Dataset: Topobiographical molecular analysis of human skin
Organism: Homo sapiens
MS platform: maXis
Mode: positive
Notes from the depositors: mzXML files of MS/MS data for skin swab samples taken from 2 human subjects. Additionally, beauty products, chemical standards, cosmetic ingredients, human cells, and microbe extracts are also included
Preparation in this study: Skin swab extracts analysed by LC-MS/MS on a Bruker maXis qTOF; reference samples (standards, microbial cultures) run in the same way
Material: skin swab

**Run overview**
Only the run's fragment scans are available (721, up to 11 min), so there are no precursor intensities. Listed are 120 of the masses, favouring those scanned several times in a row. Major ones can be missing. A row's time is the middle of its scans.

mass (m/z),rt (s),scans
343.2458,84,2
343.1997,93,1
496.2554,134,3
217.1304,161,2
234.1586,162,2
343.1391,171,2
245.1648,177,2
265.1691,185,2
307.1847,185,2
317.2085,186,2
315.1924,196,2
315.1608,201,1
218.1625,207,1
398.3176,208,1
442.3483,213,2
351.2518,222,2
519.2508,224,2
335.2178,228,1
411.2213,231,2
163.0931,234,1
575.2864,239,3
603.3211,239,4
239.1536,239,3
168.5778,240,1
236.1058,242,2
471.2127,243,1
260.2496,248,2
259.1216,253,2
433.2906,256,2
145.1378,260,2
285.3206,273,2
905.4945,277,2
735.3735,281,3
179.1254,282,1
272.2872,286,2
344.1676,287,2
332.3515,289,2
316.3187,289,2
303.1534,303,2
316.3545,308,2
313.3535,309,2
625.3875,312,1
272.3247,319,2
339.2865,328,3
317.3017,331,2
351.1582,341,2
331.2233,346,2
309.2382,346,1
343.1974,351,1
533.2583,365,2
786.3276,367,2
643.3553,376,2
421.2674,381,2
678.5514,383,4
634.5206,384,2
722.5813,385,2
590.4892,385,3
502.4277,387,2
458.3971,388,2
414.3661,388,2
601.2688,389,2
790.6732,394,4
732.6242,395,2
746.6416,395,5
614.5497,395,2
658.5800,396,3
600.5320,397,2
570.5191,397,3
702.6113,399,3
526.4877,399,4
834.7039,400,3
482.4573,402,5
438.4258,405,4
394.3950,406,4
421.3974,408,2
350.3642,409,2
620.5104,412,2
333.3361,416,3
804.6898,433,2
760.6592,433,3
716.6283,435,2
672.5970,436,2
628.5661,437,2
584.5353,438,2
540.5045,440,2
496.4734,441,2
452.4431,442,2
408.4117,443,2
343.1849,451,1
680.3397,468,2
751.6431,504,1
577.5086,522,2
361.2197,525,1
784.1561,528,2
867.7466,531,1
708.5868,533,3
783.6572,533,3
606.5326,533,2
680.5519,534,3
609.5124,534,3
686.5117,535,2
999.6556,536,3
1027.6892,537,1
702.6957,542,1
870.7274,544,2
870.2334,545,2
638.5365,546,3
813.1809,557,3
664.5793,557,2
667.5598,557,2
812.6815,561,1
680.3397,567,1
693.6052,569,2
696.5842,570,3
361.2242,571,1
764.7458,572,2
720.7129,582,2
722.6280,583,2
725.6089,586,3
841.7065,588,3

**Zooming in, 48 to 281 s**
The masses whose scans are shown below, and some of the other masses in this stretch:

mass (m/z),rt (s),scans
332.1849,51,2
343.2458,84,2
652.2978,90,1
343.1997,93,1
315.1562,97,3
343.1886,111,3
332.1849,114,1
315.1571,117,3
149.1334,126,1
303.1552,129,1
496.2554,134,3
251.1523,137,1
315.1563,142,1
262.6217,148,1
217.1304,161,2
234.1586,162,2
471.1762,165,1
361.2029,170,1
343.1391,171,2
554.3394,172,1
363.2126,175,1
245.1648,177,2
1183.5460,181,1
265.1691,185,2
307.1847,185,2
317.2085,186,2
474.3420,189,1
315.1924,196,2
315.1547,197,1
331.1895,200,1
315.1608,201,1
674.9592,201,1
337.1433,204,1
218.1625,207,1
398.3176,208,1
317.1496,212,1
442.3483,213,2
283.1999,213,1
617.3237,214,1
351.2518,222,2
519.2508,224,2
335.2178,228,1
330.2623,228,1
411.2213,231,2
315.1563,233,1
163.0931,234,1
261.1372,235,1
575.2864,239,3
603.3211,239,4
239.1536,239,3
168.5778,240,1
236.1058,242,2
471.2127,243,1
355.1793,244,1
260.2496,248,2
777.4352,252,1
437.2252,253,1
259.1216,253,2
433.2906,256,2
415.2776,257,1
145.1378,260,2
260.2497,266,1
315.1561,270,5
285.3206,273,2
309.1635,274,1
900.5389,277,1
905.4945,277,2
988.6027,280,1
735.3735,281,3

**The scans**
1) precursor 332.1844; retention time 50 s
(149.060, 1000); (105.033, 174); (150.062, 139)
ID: Tentative composition C19H26NO4+. A better scan would help confirm this.
Annotated peaks:
- 149.060 C9H9O2+ (C10H17NO2 lost)
- 105.033 C7H5O+

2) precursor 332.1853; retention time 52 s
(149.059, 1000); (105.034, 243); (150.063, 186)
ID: Tentative composition C19H26NO4+. A better scan would help confirm this.
Annotated peaks:
- 149.059 C9H9O2+ (C10H17NO2 lost)
- 105.034 C7H5O+

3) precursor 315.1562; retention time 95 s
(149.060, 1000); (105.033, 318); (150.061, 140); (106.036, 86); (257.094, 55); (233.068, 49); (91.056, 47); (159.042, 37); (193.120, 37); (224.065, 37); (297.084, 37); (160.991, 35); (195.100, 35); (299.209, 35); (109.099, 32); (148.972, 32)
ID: Tentative composition C17H24NaO4+.
Ranked candidates for C17H24O4 [M+Na]+:
- 2-octanoyloxyethyl benzoate, CCCCCCCC(=O)OCCOC(=O)c1ccccc1 0.20
- 2-(2-ethylhexanoyloxy)ethyl benzoate, CCCCC(CC)C(=O)OCCOC(=O)c1ccccc1 0.05
- other 0.75
Annotated peaks:
- 149.060 C9H9O2+ (C8H15NaO2 lost)
- 105.033 C7H5O+

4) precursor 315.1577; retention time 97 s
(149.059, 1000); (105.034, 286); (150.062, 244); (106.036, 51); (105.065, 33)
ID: Tentative composition C19H23O4+. A better scan would help confirm this.
Ranked candidates for C19H22O4 [M+H]+:
- 2-(4-butoxyphenoxy)ethyl benzoate, CCCCOc1ccc(OCCOC(=O)c2ccccc2)cc1 0.09
- 2-[1-(4-ethylphenoxy)ethoxy]ethyl benzoate, CCc1ccc(OC(C)OCCOC(=O)c2ccccc2)cc1 0.03
- 2-[2-(1-phenylethoxy)ethoxy]ethyl benzoate, CC(OCCOCCOC(=O)c1ccccc1)c1ccccc1 0.03
- other 0.85
Annotated peaks:
- 149.059 C9H9O2+ (C10H14O2 lost)
- 105.034 C7H5O+

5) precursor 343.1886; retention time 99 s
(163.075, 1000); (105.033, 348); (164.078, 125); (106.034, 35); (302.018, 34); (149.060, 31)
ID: Tentative composition C21H27O4+. A better scan would help confirm this.
Annotated peaks:
- 163.075 C10H11O2+ (C11H16O2 lost)
- 105.033 C7H5O+

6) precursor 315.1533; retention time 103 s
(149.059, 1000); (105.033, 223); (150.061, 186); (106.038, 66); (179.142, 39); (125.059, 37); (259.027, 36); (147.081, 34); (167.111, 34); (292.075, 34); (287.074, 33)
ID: Tentative composition C17H24NaO4+.
Ranked candidates for C17H24O4 [M+Na]+:
- 2-octanoyloxyethyl benzoate, CCCCCCCC(=O)OCCOC(=O)c1ccccc1 0.20
- 2-(2-ethylhexanoyloxy)ethyl benzoate, CCCCC(CC)C(=O)OCCOC(=O)c1ccccc1 0.05
- other 0.75
Annotated peaks:
- 149.059 C9H9O2+ (C8H15NaO2 lost)
- 105.033 C7H5O+

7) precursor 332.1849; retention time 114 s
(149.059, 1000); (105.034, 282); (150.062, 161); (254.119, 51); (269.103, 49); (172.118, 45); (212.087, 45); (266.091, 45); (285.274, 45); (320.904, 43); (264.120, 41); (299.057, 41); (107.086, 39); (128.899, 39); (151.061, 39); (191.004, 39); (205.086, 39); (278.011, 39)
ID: Tentative composition C19H26NO4+. Likely class: Benzene and substituted derivatives.
Annotated peaks:
- 264.120 C14H18NO4+ (C5H8 lost)
- 254.119 C16H16NO2+
- 149.059 C9H9O2+ (C10H17NO2 lost)
- 105.034 C7H5O+

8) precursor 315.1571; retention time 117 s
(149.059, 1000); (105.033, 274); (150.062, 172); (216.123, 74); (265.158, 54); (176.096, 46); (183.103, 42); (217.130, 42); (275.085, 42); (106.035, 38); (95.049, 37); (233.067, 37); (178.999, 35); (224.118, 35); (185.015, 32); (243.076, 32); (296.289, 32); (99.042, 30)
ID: Tentative composition C17H24NaO4+.
Ranked candidates for C17H24O4 [M+Na]+:
- 2-octanoyloxyethyl benzoate, CCCCCCCC(=O)OCCOC(=O)c1ccccc1 0.19
- 2-(2-ethylhexanoyloxy)ethyl benzoate, CCCCC(CC)C(=O)OCCOC(=O)c1ccccc1 0.05
- other 0.76
Annotated peaks:
- 149.059 C9H9O2+ (C8H15NaO2 lost)
- 105.033 C7H5O+

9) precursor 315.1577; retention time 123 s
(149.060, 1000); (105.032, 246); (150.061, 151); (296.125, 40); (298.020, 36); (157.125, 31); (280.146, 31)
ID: Tentative composition C19H23O4+. Another ion of the same compound would help confirm this.
Annotated peaks:
- 149.060 C9H9O2+ (C10H14O2 lost)
- 105.032 C7H5O+

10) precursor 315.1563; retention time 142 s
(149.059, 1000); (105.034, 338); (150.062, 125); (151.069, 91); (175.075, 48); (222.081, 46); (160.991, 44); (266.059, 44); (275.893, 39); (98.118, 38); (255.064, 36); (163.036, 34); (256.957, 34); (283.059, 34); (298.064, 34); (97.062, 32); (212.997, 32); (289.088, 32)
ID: Tentative composition C19H23O4+. A better scan would help confirm this.
Annotated peaks:
- 175.075 C11H11O2+ (C8H12O2 lost)
- 149.059 C9H9O2+ (C10H14O2 lost)
- 105.034 C7H5O+

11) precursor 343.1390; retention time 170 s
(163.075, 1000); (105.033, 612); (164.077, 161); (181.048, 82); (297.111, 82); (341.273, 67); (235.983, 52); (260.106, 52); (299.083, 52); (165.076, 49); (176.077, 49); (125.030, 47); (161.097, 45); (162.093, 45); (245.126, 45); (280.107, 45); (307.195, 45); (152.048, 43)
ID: Tentative composition C17H19N4O4+. A better scan would help confirm this.
Annotated peaks:
- 280.107 C16H14N3O2+ (CH5NO2 lost)
- 245.126 C14H17N2O2+ (C3H2N2O2 lost)
- 165.076 C7H9N4O+ (C10H10O3 lost)
- 163.075 C10H11O2+ (C7H8N4O2 lost)
- 152.048 C11H6N+ (C6H13N3O4 lost)
- 105.033 C7H5O+

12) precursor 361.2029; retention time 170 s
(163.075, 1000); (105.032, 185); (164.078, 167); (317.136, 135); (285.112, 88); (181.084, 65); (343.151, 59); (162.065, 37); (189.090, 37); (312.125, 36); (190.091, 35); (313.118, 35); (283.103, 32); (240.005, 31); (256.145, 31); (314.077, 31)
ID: Tentative composition C21H29O5+. A better scan would help confirm this.
Annotated peaks:
- 317.136 C18H21O5+ (C3H8 lost)
- 181.084 C10H13O3+ (C11H16O2 lost)
- 163.075 C10H11O2+ (C11H18O3 lost)
- 105.032 C7H5O+

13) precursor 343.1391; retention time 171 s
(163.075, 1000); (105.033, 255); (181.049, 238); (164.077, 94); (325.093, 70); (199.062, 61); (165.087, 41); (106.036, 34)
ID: Tentative composition C16H23O8+.
Ranked candidates for C16H22O8 [M+H]+:
- O=C(OCCCOC1OC(CO)C(O)C(O)C1O)c1ccccc1 (in silico) 0.10
- other 0.90
Annotated peaks:
- 181.049 C9H9O4+ (C7H14O4 lost)
- 163.075 C10H11O2+ (C6H12O6 lost)
- 105.033 C7H5O+

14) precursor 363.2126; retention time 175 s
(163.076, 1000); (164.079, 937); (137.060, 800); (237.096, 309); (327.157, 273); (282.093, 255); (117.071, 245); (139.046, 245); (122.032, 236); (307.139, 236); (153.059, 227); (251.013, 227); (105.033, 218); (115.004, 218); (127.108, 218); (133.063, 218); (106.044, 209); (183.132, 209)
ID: Tentative composition C21H31O5+. A better scan would help confirm this. Some main peaks are unassigned, so the spectrum may be mixed.

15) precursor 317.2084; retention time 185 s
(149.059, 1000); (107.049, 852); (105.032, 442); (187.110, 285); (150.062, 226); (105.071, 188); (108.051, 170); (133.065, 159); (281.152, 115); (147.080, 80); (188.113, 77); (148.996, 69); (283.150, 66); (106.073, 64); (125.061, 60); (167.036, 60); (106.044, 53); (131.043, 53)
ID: Tentative composition C20H29O3+. A better scan would help confirm this.
Ranked candidates for C20H28O3 [M+H]+:
- CC(C)c1cc(C=O)c(C2(C)CCCC(C)(C)C2C=O)cc1O 0.24
- other 0.76
Annotated peaks:
- 187.110 C13H15O+ (C7H14O2 lost)
- 149.059 C9H9O2+ (C11H20O lost)
- 147.080 C10H11O+ (C10H18O2 lost)
- 133.065 C9H9O+ (C11H20O2 lost)
- 107.049 C7H7O+
- 105.032 C7H5O+

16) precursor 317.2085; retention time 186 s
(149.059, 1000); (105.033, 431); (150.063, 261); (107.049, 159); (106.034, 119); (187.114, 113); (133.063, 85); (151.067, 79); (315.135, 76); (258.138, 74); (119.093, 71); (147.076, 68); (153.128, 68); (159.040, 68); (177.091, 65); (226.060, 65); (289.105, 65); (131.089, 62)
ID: Tentative composition C20H29O3+. A better scan would help confirm this.
Ranked candidates for C20H28O3 [M+H]+:
- CC(C)c1cc(C=O)c(C2(C)CCCC(C)(C)C2C=O)cc1O 0.24
- other 0.76
Annotated peaks:
- 177.091 C11H13O2+ (C9H16O lost)
- 153.128 C10H17O+ (C10H12O2 lost)
- 149.059 C9H9O2+ (C11H20O lost)
- 133.063 C9H9O+ (C11H20O2 lost)
- 107.049 C7H7O+
- 105.033 C7H5O+

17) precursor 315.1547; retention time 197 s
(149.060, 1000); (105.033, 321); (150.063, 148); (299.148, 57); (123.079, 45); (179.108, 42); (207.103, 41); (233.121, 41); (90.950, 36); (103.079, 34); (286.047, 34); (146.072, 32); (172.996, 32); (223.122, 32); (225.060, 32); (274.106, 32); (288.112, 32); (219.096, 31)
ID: Tentative composition C17H24NaO4+.
Ranked candidates for C17H24O4 [M+Na]+:
- 2-octanoyloxyethyl benzoate, CCCCCCCC(=O)OCCOC(=O)c1ccccc1 0.19
- 2-(2-ethylhexanoyloxy)ethyl benzoate, CCCCC(CC)C(=O)OCCOC(=O)c1ccccc1 0.05
- other 0.76
Annotated peaks:
- 207.103 C12H15O3+ (C5H9NaO lost)
- 179.108 C11H15O2+ (C6H9NaO2 lost)
- 149.060 C9H9O2+ (C8H15NaO2 lost)
- 123.079 C8H11O+ (C9H13NaO3 lost)
- 105.033 C7H5O+

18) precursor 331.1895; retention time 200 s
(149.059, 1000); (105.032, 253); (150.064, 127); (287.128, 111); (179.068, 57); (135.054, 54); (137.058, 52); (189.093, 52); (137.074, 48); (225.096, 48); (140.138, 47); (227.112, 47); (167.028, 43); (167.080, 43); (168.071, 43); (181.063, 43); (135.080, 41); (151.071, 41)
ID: Tentative composition C20H27O4+. A better scan would help confirm this.
Annotated peaks:
- 287.128 C17H19O4+ (C3H8 lost)
- 181.063 C13H9O+
- 179.068 C10H11O3+ (C10H16O lost)
- 149.059 C9H9O2+ (C11H18O2 lost)
- 137.058 C8H9O2+ (C12H18O2 lost)
- 135.080 C9H11O+ (C11H16O3 lost)
- 105.032 C7H5O+

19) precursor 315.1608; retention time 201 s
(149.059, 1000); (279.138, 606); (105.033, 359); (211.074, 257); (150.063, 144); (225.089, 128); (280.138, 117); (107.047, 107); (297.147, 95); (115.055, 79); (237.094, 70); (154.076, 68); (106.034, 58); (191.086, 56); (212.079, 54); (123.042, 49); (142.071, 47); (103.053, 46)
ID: Ion C19H23O4+, likely [M+H]+ of C19H22O4; structure open.
Annotated peaks:
- 297.147 C19H21O3+ (H2O lost)
- 279.138 C19H19O2+ (2 H2O lost)
- 225.089 C15H13O2+ (C4H10O2 lost)
- 211.074 C14H11O2+ (C5H12O2 lost)
- 149.059 C9H9O2+ (C10H14O2 lost)
- 123.042 C7H7O2+ (C12H16O2 lost)
- 115.055 C9H7+
- 107.047 C7H7O+
- 105.033 C7H5O+
- 103.053 C8H7+

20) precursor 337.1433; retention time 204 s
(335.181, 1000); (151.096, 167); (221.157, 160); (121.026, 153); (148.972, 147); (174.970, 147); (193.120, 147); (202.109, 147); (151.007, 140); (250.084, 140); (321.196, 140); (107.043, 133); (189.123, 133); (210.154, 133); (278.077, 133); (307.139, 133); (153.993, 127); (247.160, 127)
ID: Elutes with scan 19, and the two masses fit one molecule, C19H22O4, as [M+H]+ there and [M+Na]+ here. That would make the ion C19H22NaO4+.

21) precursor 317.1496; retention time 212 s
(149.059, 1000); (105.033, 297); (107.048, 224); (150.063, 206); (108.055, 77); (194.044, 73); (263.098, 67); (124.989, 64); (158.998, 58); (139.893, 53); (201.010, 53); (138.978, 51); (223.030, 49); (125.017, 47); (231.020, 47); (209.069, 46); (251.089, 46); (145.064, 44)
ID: Ion C17H21N2O4+, likely [M+H]+ of C17H20N2O4; structure open.
Annotated peaks:
- 194.044 C9H8NO4+ (C8H13N lost)
- 149.059 C9H9O2+ (C8H12N2O2 lost)
- 145.064 C10H9O+ (C7H12N2O3 lost)
- 107.048 C7H7O+
- 105.033 C7H5O+

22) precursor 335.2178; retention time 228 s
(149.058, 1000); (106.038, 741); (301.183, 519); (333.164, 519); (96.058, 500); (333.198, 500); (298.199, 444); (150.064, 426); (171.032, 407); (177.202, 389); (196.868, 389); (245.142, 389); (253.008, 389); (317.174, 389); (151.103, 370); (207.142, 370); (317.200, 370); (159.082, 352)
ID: Tentative composition C20H31O4+. A better scan would help confirm this.

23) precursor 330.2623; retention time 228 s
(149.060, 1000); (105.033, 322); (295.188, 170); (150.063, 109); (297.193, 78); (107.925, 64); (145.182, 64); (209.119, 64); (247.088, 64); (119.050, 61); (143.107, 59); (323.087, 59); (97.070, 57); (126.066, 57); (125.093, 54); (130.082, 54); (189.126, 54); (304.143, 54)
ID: Tentative composition C18H36NO4+. A better scan would help confirm this.
Annotated peaks:
- 149.060 C9H9O2+
- 143.107 C8H15O2+ (C10H21NO2 lost)
- 119.050 C8H7O+
- 105.033 C7H5O+

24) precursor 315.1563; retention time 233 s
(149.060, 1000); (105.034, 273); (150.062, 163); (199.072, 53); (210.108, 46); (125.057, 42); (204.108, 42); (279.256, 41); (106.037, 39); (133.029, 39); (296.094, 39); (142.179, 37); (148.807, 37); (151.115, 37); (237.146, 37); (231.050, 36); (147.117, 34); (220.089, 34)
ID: Tentative composition C17H24NaO4+.
Ranked candidates for C17H24O4 [M+Na]+:
- 2-octanoyloxyethyl benzoate, CCCCCCCC(=O)OCCOC(=O)c1ccccc1 0.19
- 2-(2-ethylhexanoyloxy)ethyl benzoate, CCCCC(CC)C(=O)OCCOC(=O)c1ccccc1 0.05
- other 0.76
Annotated peaks:
- 199.072 C11H12NaO2+ (C6H12O2 lost)
- 149.060 C9H9O2+ (C8H15NaO2 lost)
- 125.057 C5H10NaO2+ (C12H14O2 lost)
- 105.034 C7H5O+

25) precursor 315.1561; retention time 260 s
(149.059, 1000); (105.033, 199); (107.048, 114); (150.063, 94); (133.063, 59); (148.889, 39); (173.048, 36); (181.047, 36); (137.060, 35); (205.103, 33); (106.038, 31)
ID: Tentative composition C17H24NaO4+.
Ranked candidates for C17H24O4 [M+Na]+:
- 2-octanoyloxyethyl benzoate, CCCCCCCC(=O)OCCOC(=O)c1ccccc1 0.19
- 2-(2-ethylhexanoyloxy)ethyl benzoate, CCCCC(CC)C(=O)OCCOC(=O)c1ccccc1 0.05
- other 0.76
Annotated peaks:
- 149.059 C9H9O2+ (C8H15NaO2 lost)
- 105.033 C7H5O+

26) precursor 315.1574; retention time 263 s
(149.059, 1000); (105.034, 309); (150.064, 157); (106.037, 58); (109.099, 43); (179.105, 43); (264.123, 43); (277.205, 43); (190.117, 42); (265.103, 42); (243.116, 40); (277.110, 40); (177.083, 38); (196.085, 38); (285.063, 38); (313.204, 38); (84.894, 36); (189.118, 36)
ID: Tentative composition C17H24NaO4+.
Ranked candidates for C17H24O4 [M+Na]+:
- 2-octanoyloxyethyl benzoate, CCCCCCCC(=O)OCCOC(=O)c1ccccc1 0.19
- 2-(2-ethylhexanoyloxy)ethyl benzoate, CCCCC(CC)C(=O)OCCOC(=O)c1ccccc1 0.05
- other 0.76
Annotated peaks:
- 149.059 C9H9O2+ (C8H15NaO2 lost)
- 105.034 C7H5O+

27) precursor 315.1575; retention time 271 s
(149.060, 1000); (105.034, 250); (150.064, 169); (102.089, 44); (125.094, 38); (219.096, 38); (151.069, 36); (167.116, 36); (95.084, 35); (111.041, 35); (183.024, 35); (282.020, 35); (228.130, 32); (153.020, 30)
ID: Tentative composition C19H23O4+. A better scan would help confirm this.
Ranked candidates for C19H22O4 [M+H]+:
- Platyphyllonol, O=C(CCc1ccc(O)cc1)CC(O)CCc1ccc(O)cc1 0.20
- other 0.80
Annotated peaks:
- 149.060 C9H9O2+ (C10H14O2 lost)
- 105.034 C7H5O+

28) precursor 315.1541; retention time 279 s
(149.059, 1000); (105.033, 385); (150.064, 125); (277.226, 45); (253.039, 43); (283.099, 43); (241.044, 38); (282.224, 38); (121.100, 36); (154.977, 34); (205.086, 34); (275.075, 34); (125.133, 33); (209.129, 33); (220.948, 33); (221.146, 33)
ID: Tentative composition C17H24NaO4+.
Ranked candidates for C17H24O4 [M+Na]+:
- 2-octanoyloxyethyl benzoate, CCCCCCCC(=O)OCCOC(=O)c1ccccc1 0.19
- 2-(2-ethylhexanoyloxy)ethyl benzoate, CCCCC(CC)C(=O)OCCOC(=O)c1ccccc1 0.05
- other 0.76
Annotated peaks:
- 149.059 C9H9O2+ (C8H15NaO2 lost)
- 105.033 C7H5O+

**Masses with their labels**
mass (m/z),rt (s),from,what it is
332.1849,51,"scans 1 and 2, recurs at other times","tentatively C19H26NO4+ (perhaps background, or a peak's tail)"
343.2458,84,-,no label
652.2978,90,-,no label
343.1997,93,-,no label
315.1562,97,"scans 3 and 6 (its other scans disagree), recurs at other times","tentatively C17H24NaO4+ (perhaps background, or a peak's tail)"
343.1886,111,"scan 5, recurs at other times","tentatively C21H27O4+ (perhaps background, or a peak's tail)"
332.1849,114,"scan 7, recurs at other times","tentatively C19H26NO4+ (perhaps background, or a peak's tail)"
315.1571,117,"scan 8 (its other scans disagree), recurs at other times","tentatively C17H24NaO4+ (perhaps background, or a peak's tail)"
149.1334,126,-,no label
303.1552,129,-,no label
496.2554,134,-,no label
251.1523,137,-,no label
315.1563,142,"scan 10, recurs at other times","tentatively C19H23O4+ (perhaps background, or a peak's tail)"
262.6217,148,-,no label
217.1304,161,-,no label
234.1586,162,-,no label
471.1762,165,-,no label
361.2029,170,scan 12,tentatively C21H29O5+
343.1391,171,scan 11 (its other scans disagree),tentatively C17H19N4O4+
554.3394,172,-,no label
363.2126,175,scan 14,tentatively C21H31O5+ (the spectrum may be mixed)
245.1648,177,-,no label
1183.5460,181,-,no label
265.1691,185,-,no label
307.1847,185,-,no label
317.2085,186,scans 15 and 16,tentatively C20H29O3+
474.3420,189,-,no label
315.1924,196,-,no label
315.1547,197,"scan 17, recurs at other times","tentatively C17H24NaO4+ (perhaps background, or a peak's tail)"
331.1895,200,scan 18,tentatively C20H27O4+
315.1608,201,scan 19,probably C19H22O4 [M+H]+
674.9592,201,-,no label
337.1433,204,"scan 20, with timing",probably [M+Na]+ of the molecule that gives 315.1608 (C19H22O4)
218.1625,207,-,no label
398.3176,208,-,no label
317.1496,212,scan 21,probably C17H20N2O4 [M+H]+
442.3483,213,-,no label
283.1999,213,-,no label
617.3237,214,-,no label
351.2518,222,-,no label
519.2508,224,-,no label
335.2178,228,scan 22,tentatively C20H31O4+
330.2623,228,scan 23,tentatively C18H36NO4+
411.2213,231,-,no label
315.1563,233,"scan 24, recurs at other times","tentatively C17H24NaO4+ (perhaps background, or a peak's tail)"
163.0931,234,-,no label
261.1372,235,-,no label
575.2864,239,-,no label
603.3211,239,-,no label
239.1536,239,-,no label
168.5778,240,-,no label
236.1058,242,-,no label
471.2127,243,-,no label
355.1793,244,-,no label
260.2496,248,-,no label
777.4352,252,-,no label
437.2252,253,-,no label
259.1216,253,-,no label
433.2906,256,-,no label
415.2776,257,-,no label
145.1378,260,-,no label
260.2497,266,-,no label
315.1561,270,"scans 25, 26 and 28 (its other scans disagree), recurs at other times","tentatively C17H24NaO4+ (perhaps background, or a peak's tail)"
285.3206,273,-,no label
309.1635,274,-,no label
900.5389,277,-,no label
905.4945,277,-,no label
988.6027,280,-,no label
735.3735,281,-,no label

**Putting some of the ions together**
- At 201 s, 2 masses probably come from one molecule, C19H22O4: 315.1608 [M+H]+ and 337.1433 [M+Na]+.